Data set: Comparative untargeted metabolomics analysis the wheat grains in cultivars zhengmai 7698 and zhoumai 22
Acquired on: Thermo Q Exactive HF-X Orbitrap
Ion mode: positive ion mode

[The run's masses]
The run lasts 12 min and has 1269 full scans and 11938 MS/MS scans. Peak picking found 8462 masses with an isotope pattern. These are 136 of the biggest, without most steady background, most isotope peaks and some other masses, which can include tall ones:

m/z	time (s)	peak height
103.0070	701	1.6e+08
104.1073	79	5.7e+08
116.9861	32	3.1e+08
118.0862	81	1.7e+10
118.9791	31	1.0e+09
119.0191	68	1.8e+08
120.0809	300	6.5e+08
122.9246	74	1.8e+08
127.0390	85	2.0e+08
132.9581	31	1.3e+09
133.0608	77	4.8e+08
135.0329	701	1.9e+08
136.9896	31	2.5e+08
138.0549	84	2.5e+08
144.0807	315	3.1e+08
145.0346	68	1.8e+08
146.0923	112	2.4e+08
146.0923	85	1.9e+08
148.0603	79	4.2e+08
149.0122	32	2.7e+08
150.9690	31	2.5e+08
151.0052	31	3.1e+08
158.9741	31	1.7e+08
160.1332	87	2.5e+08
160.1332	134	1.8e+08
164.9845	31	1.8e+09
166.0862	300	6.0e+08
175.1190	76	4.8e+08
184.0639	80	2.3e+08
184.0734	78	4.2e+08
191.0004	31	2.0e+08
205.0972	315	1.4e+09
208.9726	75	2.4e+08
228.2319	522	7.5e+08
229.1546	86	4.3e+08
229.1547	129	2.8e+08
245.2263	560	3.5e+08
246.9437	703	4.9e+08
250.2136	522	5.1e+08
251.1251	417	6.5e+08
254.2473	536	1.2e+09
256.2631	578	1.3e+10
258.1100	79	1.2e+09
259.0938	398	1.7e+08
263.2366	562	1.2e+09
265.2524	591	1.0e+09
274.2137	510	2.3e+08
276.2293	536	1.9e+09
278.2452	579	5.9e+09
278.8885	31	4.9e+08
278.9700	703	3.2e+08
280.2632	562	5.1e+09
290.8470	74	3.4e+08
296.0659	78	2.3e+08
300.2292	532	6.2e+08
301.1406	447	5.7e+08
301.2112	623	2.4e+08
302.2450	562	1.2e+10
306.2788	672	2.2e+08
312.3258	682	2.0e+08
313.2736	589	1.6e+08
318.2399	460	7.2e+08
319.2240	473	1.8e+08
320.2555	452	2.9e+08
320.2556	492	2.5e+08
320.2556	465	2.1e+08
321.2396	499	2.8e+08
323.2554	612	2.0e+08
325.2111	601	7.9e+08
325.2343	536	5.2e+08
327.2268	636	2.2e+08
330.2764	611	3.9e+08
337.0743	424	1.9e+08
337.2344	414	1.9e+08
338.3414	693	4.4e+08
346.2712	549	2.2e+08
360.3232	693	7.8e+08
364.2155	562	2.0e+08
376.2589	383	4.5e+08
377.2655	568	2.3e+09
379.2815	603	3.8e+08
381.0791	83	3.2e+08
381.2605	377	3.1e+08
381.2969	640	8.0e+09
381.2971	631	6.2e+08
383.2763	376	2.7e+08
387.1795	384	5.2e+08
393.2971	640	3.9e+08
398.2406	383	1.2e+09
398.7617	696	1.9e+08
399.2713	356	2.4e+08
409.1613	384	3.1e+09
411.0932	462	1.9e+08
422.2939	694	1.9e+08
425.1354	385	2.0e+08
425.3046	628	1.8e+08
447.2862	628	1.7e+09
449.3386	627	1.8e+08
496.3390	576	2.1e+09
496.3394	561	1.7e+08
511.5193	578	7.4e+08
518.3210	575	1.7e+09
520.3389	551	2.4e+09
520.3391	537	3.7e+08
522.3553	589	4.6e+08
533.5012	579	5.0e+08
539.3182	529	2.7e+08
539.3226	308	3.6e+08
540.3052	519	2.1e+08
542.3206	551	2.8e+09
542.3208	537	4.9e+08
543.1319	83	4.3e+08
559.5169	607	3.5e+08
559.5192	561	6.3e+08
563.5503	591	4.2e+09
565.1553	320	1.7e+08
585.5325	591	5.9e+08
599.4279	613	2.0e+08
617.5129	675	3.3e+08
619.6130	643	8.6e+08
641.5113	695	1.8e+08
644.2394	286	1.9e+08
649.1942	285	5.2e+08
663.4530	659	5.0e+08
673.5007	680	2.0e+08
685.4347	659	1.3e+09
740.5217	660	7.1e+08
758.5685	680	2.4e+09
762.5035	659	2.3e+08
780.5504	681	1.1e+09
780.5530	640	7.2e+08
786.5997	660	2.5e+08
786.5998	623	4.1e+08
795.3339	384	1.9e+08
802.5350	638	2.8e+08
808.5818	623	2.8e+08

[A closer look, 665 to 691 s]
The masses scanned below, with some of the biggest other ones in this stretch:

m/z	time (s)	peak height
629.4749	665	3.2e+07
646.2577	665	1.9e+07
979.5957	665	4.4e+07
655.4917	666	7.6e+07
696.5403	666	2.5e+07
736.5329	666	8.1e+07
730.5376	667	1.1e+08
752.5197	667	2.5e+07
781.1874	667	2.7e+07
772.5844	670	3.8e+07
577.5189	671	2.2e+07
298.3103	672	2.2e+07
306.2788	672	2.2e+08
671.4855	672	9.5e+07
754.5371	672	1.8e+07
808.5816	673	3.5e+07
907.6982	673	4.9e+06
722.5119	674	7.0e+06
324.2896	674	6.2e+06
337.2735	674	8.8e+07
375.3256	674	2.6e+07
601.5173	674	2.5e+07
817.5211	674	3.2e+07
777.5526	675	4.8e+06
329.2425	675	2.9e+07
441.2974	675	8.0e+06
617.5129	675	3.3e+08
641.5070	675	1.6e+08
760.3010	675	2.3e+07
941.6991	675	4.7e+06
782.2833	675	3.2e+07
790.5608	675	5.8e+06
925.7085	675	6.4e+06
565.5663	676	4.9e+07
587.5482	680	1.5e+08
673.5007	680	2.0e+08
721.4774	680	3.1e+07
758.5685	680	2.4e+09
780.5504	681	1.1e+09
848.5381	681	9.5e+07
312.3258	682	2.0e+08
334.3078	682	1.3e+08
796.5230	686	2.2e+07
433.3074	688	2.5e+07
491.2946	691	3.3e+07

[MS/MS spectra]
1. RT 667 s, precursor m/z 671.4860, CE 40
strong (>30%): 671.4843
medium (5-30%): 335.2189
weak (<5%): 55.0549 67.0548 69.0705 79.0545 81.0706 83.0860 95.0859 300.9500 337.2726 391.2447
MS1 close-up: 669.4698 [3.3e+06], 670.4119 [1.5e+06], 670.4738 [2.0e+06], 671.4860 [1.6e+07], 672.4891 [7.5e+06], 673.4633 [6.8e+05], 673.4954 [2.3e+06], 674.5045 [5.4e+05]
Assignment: Tentative composition C39H68NaO7+.
Peak formulas, by exact mass: 55.0549 C4H7+; 67.0548 C5H7+; 69.0705 C5H9+; 79.0545 C6H7+; 81.0706 C6H9+; 83.0860 C6H11+; 95.0859 C7H11+; 335.2189 C18H32NaO4+; 337.2726 C19H38NaO3+; 391.2447 C21H36NaO5+; 671.4843 precursor

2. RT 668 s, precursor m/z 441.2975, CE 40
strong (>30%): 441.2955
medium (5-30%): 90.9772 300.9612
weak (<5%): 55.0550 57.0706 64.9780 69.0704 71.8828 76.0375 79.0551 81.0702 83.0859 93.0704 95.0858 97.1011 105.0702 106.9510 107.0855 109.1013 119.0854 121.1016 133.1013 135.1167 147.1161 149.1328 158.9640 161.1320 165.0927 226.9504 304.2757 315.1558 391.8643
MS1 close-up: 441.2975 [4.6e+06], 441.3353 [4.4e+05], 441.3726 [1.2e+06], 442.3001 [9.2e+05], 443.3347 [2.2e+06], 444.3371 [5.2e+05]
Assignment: Small ions: 161.1320 C12H17+, 149.1328 C11H17+, 135.1167 C10H15+, 133.1013 C10H13+, 121.1016 C9H13+, 119.0854 C9H11+, 109.1013 C8H13+, 107.0855 C8H11+, 105.0702 C8H9+, 97.1011 C7H13+, 95.0858 C7H11+, 93.0704 C7H9+, 83.0859 C6H11+, 81.0702 C6H9+, 79.0551 C6H7+, 69.0704 C5H9+, 57.0706 C4H9+, 55.0550 C4H7+.

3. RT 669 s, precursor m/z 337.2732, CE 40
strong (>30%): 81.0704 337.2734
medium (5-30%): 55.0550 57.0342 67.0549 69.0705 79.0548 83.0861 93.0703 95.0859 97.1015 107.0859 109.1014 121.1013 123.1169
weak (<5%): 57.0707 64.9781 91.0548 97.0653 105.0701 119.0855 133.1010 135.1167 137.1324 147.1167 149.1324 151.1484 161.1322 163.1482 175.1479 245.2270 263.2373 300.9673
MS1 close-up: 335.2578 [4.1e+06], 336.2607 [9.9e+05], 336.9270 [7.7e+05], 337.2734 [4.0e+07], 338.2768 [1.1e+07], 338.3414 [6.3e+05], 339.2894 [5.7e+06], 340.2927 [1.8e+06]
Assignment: The ion is C21H37O3+. May be an in-source fragment.
Peak formulas, by exact mass: 55.0550 C4H7+; 57.0342 C3H5O+; 57.0707 C4H9+; 67.0549 C5H7+; 69.0705 C5H9+; 79.0548 C6H7+; 81.0704 C6H9+; 83.0861 C6H11+; 91.0548 C7H7+; 93.0703 C7H9+; 95.0859 C7H11+; 97.0653 C6H9O+; 97.1015 C7H13+; 105.0701 C8H9+; 107.0859 C8H11+; 109.1014 C8H13+; 119.0855 C9H11+; 121.1013 C9H13+; 123.1169 C9H15+; 133.1010 C10H13+; 135.1167 C10H15+; 137.1324 C10H17+; 147.1167 C11H15+; 149.1324 C11H17+; 151.1484 C11H19+; 161.1322 C12H17+; 163.1482 C12H19+; 175.1479 C13H19+; 245.2270 C18H29+ loss of C3H8O3; 263.2373 C18H31O+ loss of C3H6O2; 337.2734 precursor

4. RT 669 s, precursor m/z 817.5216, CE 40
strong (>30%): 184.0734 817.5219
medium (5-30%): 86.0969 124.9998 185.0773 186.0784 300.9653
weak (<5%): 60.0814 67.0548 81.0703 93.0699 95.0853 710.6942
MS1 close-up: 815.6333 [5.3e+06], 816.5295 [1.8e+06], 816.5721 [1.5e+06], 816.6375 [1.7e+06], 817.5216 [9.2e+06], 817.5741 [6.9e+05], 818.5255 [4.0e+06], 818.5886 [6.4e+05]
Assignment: Small ions: 95.0853 C7H11+, 86.0969 C5H12N+, 67.0548 C5H7+, 60.0814 C3H10N+.

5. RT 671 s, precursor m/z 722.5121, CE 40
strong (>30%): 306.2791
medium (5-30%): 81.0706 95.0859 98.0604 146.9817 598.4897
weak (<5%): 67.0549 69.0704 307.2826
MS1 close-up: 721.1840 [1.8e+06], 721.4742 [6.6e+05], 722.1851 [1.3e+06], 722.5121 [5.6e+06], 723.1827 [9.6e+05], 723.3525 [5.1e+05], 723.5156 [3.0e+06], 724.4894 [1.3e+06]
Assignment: The ion is C41H73NO7P+. Another ion of the same compound would help confirm this.
Peak formulas, by exact mass: 67.0549 C5H7+; 69.0704 C5H9+; 81.0706 C6H9+; 95.0859 C7H11+; 98.0604 C5H8NO+; 306.2791 C20H36NO+

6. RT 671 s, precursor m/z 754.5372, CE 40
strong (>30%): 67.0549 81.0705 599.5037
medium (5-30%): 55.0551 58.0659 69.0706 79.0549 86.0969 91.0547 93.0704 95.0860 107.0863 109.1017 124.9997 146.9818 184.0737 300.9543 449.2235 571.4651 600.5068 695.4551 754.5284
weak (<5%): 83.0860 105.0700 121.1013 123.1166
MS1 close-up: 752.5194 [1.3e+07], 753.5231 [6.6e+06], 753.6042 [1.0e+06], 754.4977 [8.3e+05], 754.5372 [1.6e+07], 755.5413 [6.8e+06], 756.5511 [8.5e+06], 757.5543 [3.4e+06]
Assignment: Likely formula C42H76NO8P ([M+H]+, ion C42H77NO8P+).
Possible structures for C42H76NO8P [M+H]+ (probability): CCCCCC=CCC=CCCCCCCCC(=O)OCC(COP(=O)(O)OCCNC)OC(=O)CCCCCCCC=CCC=CCCCCC: 0.46; CCC=CCC=CCC=CCC=CCCCCCCC(=O)OCC(COP(=O)(O)OCCNC)OC(=O)CCCCCCCCCCCCCCC: 0.04; CCC=CCC=CCC=CCC=CCCCCCCC(=O)OC(COC(=O)CCCCCCCCCCCCCCC)COP(=O)(O)OCCNC: 0.04; none of these: 0.46
Peak formulas, by exact mass: 55.0551 C4H7+; 58.0659 C3H8N+; 67.0549 C5H7+; 69.0706 C5H9+; 79.0549 C6H7+; 81.0705 C6H9+; 83.0860 C6H11+; 86.0969 C5H12N+; 91.0547 C7H7+; 93.0704 C7H9+; 95.0860 C7H11+; 105.0700 C8H9+; 107.0863 C8H11+; 109.1017 C8H13+; 121.1013 C9H13+; 123.1166 C9H15+; 124.9997 C2H6O4P+; 184.0737 C5H15NO4P+; 599.5037 C39H67O4+

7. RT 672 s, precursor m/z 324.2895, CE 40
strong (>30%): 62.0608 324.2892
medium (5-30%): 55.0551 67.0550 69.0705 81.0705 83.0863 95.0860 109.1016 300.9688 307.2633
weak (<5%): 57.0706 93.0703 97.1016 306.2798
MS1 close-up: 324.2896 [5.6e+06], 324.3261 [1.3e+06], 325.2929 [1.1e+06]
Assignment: Lipid NAE 18:2 (C20H37NO2, [M+H]+); chains and positions are not fixed.
Peak formulas, by exact mass: 55.0551 C4H7+; 57.0706 C4H9+; 62.0608 C2H8NO+; 67.0550 C5H7+; 69.0705 C5H9+; 81.0705 C6H9+; 83.0863 C6H11+; 93.0703 C7H9+; 95.0860 C7H11+; 97.1016 C7H13+; 109.1016 C8H13+; 306.2798 C20H36NO+ loss of H2O; 307.2633 C20H35O2+ loss of NH3; 324.2892 precursor

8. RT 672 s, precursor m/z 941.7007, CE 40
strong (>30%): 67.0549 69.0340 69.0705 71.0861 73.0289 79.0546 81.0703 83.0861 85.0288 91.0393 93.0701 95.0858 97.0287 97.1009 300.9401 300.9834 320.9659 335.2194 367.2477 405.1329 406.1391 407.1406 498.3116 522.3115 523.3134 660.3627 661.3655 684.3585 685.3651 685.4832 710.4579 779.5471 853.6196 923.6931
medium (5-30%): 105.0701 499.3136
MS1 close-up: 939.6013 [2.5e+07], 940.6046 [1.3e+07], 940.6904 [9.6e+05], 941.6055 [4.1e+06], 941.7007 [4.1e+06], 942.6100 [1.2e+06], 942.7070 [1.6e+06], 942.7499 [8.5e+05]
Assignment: Mass differences fit H2O to 923.6931. Small ions: 105.0701 C8H9+, 97.1009 C7H13+, 97.0287 C5H5O2+, 95.0858 C7H11+, 93.0701 C7H9+, 91.0393 C3H7O3+, 85.0288 C4H5O2+, 83.0861 C6H11+, 81.0703 C6H9+, 79.0546 C6H7+, 73.0289 C3H5O2+, 71.0861 C5H11+, 69.0705 C5H9+, 69.0340 C4H5O+, 67.0549 C5H7+. The spectrum may be mixed.

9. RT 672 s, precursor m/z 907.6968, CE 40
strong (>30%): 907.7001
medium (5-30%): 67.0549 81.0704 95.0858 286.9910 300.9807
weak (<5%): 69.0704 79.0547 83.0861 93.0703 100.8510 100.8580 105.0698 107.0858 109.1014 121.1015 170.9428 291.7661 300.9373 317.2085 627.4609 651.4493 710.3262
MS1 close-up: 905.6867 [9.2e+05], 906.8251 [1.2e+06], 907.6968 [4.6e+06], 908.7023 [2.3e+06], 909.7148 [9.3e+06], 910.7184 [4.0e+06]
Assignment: Small ions: 121.1015 C9H13+, 109.1014 C8H13+, 107.0858 C8H11+, 105.0698 C8H9+, 95.0858 C7H11+, 93.0703 C7H9+, 83.0861 C6H11+, 81.0704 C6H9+, 79.0547 C6H7+, 69.0704 C5H9+, 67.0549 C5H7+.

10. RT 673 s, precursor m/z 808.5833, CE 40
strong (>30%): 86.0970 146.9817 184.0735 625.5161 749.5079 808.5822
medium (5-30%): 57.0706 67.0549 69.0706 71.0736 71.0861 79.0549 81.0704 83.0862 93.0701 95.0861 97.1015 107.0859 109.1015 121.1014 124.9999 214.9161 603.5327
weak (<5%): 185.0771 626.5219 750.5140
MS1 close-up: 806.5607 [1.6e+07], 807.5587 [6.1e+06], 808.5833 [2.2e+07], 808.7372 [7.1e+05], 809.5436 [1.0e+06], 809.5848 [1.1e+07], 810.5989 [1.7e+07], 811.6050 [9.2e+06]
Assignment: Tentative composition C44H84NNaO8P+. Likely class: Glycerophospholipids.
Peak formulas, by exact mass: 57.0706 C4H9+; 67.0549 C5H7+; 69.0706 C5H9+; 71.0861 C5H11+; 79.0549 C6H7+; 81.0704 C6H9+; 83.0862 C6H11+; 86.0970 C5H12N+; 93.0701 C7H9+; 95.0861 C7H11+; 97.1015 C7H13+; 107.0859 C8H11+; 109.1015 C8H13+; 121.1014 C9H13+; 146.9817 C2H5NaO4P+; 603.5327 C37H72NaO4+; 749.5079 C41H75NaO8P+ loss of C3H9N; 808.5822 precursor

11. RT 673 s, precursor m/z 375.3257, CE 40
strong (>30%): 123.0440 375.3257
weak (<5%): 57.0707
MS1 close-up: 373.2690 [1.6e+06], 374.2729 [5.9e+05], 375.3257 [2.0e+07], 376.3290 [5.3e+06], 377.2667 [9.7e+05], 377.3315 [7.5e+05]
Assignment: The ion is C25H43O2+.
Possible structures for C25H42O2 [M+H]+ (probability): 2-nonadec-1-enylbenzene-1,3-diol, CCCCCCCCCCCCCCCCCC=Cc1c(O)cccc1O: 0.13; 2-nonadecylcyclohexa-2,5-diene-1,4-dione, CCCCCCCCCCCCCCCCCCCC1=CC(=O)C=CC1=O: 0.03; none of these: 0.84
Peak formulas, by exact mass: 57.0707 C4H9+; 123.0440 C7H7O2+; 375.3257 precursor

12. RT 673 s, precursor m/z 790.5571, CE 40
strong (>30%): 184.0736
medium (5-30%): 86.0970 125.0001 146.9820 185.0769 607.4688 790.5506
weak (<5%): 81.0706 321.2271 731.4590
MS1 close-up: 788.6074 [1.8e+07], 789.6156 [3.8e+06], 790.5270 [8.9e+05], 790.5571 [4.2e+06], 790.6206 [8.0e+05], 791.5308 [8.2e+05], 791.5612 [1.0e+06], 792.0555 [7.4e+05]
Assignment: Likely formula C42H80NO10P ([M+H]+, ion C42H81NO10P+).
Peak formulas, by exact mass: 81.0706 C6H9+; 86.0970 C5H12N+; 125.0001 C2H6O4P+; 184.0736 C5H15NO4P+; 321.2271 C16H33O6+; 607.4688 C33H68O7P+

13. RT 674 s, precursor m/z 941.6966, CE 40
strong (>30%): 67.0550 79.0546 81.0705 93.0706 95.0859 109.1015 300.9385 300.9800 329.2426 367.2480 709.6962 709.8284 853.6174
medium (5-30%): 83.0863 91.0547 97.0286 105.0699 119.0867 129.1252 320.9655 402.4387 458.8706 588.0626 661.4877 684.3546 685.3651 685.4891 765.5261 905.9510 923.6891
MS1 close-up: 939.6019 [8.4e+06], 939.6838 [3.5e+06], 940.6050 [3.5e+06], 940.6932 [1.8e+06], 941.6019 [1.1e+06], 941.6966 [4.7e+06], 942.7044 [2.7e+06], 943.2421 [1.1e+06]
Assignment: Mass differences fit H2O to 923.6891. Small ions: 119.0867 C9H11+, 109.1015 C8H13+, 105.0699 C8H9+, 97.0286 C5H5O2+, 95.0859 C7H11+, 93.0706 C7H9+, 91.0547 C7H7+, 83.0863 C6H11+, 81.0705 C6H9+, 79.0546 C6H7+, 67.0550 C5H7+. Commonly read as 91.0547 (benzyl or tropylium), though other structures fit.

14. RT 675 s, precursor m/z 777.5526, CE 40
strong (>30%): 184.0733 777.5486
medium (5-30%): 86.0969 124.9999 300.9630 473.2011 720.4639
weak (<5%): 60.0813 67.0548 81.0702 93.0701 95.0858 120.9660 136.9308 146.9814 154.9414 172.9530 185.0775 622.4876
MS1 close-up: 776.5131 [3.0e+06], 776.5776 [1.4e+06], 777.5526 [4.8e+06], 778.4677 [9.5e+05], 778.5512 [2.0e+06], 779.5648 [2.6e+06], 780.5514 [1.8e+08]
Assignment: Small ions: 95.0858 C7H11+, 86.0969 C5H12N+, 81.0702 C6H9+, 67.0548 C5H7+, 60.0813 C3H10N+.

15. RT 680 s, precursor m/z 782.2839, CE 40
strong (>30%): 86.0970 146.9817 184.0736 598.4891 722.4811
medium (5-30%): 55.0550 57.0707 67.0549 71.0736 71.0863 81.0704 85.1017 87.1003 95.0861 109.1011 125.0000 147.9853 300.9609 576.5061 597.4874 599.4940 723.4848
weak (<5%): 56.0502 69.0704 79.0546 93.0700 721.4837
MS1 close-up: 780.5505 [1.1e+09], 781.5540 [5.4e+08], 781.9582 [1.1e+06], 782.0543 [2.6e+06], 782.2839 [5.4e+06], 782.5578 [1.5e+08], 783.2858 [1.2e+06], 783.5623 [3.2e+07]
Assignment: Small ions: 109.1011 C8H13+, 95.0861 C7H11+, 86.0970 C5H12N+, 85.1017 C6H13+, 81.0704 C6H9+, 71.0863 C5H11+, 67.0549 C5H7+, 57.0707 C4H9+, 55.0550 C4H7+. The spectrum may be mixed.

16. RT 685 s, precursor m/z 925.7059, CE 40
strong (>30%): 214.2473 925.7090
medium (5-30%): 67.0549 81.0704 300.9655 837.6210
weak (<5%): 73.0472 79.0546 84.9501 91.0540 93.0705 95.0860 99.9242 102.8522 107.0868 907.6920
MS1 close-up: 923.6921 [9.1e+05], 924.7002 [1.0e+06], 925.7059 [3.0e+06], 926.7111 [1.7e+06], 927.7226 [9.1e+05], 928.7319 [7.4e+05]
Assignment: Small ions: 95.0860 C7H11+, 93.0705 C7H9+, 91.0540 C7H7+, 81.0704 C6H9+, 79.0546 C6H7+, 67.0549 C5H7+.

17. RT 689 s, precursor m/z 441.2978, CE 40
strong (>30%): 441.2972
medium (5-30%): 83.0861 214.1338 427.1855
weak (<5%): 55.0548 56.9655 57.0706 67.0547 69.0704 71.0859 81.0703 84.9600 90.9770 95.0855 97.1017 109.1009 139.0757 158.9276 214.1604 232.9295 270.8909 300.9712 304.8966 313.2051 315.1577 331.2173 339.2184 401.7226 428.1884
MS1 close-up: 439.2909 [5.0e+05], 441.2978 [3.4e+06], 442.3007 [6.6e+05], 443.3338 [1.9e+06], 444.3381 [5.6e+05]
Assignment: Small ions: 109.1009 C8H13+, 97.1017 C7H13+, 95.0855 C7H11+, 83.0861 C6H11+, 81.0703 C6H9+, 71.0859 C5H11+, 69.0704 C5H9+, 67.0547 C5H7+, 57.0706 C4H9+, 55.0548 C4H7+.

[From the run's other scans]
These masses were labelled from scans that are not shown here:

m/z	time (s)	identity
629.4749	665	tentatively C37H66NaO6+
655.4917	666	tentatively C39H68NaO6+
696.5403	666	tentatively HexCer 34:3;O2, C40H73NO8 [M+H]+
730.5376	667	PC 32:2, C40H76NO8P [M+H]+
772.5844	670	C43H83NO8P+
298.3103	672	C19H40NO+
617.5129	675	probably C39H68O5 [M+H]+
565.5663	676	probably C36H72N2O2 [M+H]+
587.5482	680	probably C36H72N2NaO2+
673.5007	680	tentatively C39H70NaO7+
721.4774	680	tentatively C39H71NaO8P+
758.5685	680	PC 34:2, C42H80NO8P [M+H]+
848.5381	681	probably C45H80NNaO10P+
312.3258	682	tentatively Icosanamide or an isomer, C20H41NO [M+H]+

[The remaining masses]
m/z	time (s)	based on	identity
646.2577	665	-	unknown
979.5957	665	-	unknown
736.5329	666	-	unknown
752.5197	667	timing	probably [M+Na]+ of the molecule that gives 730.5376 (PC 32:2)
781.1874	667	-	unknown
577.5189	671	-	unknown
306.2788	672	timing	probably [M+H-H2O]+ of the molecule that gives 324.2896 (NAE 18:2)
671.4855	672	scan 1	tentatively C39H68NaO7+
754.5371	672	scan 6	probably C42H76NO8P [M+H]+
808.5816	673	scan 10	tentatively C44H84NNaO8P+
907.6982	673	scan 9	unknown
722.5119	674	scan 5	probably C41H73NO7P+
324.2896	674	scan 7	NAE 18:2, C20H37NO2 [M+H]+
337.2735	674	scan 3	C21H37O3+
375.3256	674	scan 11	C25H43O2+
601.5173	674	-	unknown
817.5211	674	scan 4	unknown
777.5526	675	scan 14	unknown
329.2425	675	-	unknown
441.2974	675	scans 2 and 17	unknown
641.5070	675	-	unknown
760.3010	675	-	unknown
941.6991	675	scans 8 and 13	unknown
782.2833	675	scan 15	unknown
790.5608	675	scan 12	probably C42H80NO10P [M+H]+
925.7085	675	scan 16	unknown
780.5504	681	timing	probably [M+Na]+ of the molecule that gives 758.5685 (PC 34:2)
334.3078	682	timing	probably [M+Na]+ of the molecule that gives 312.3258 (tentatively Icosanamide or an isomer)
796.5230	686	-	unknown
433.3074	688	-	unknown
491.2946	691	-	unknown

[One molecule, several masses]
- At 667 s, 2 masses probably come from one molecule, PC 32:2 (C40H76NO8P): 730.5376 [M+H]+ and 752.5197 [M+Na]+.
- At 674 s, 2 masses probably come from one molecule, NAE 18:2 (C20H37NO2): 324.2896 [M+H]+ and 306.2788 [M+H-H2O]+.
- At 680 s, 2 masses probably come from one molecule, PC 34:2 (C42H80NO8P): 758.5685 [M+H]+ and 780.5504 [M+Na]+.
- At 682 s, 2 masses probably come from one molecule, tentatively Icosanamide or an isomer (C20H41NO): 312.3258 [M+H]+ and 334.3078 [M+Na]+.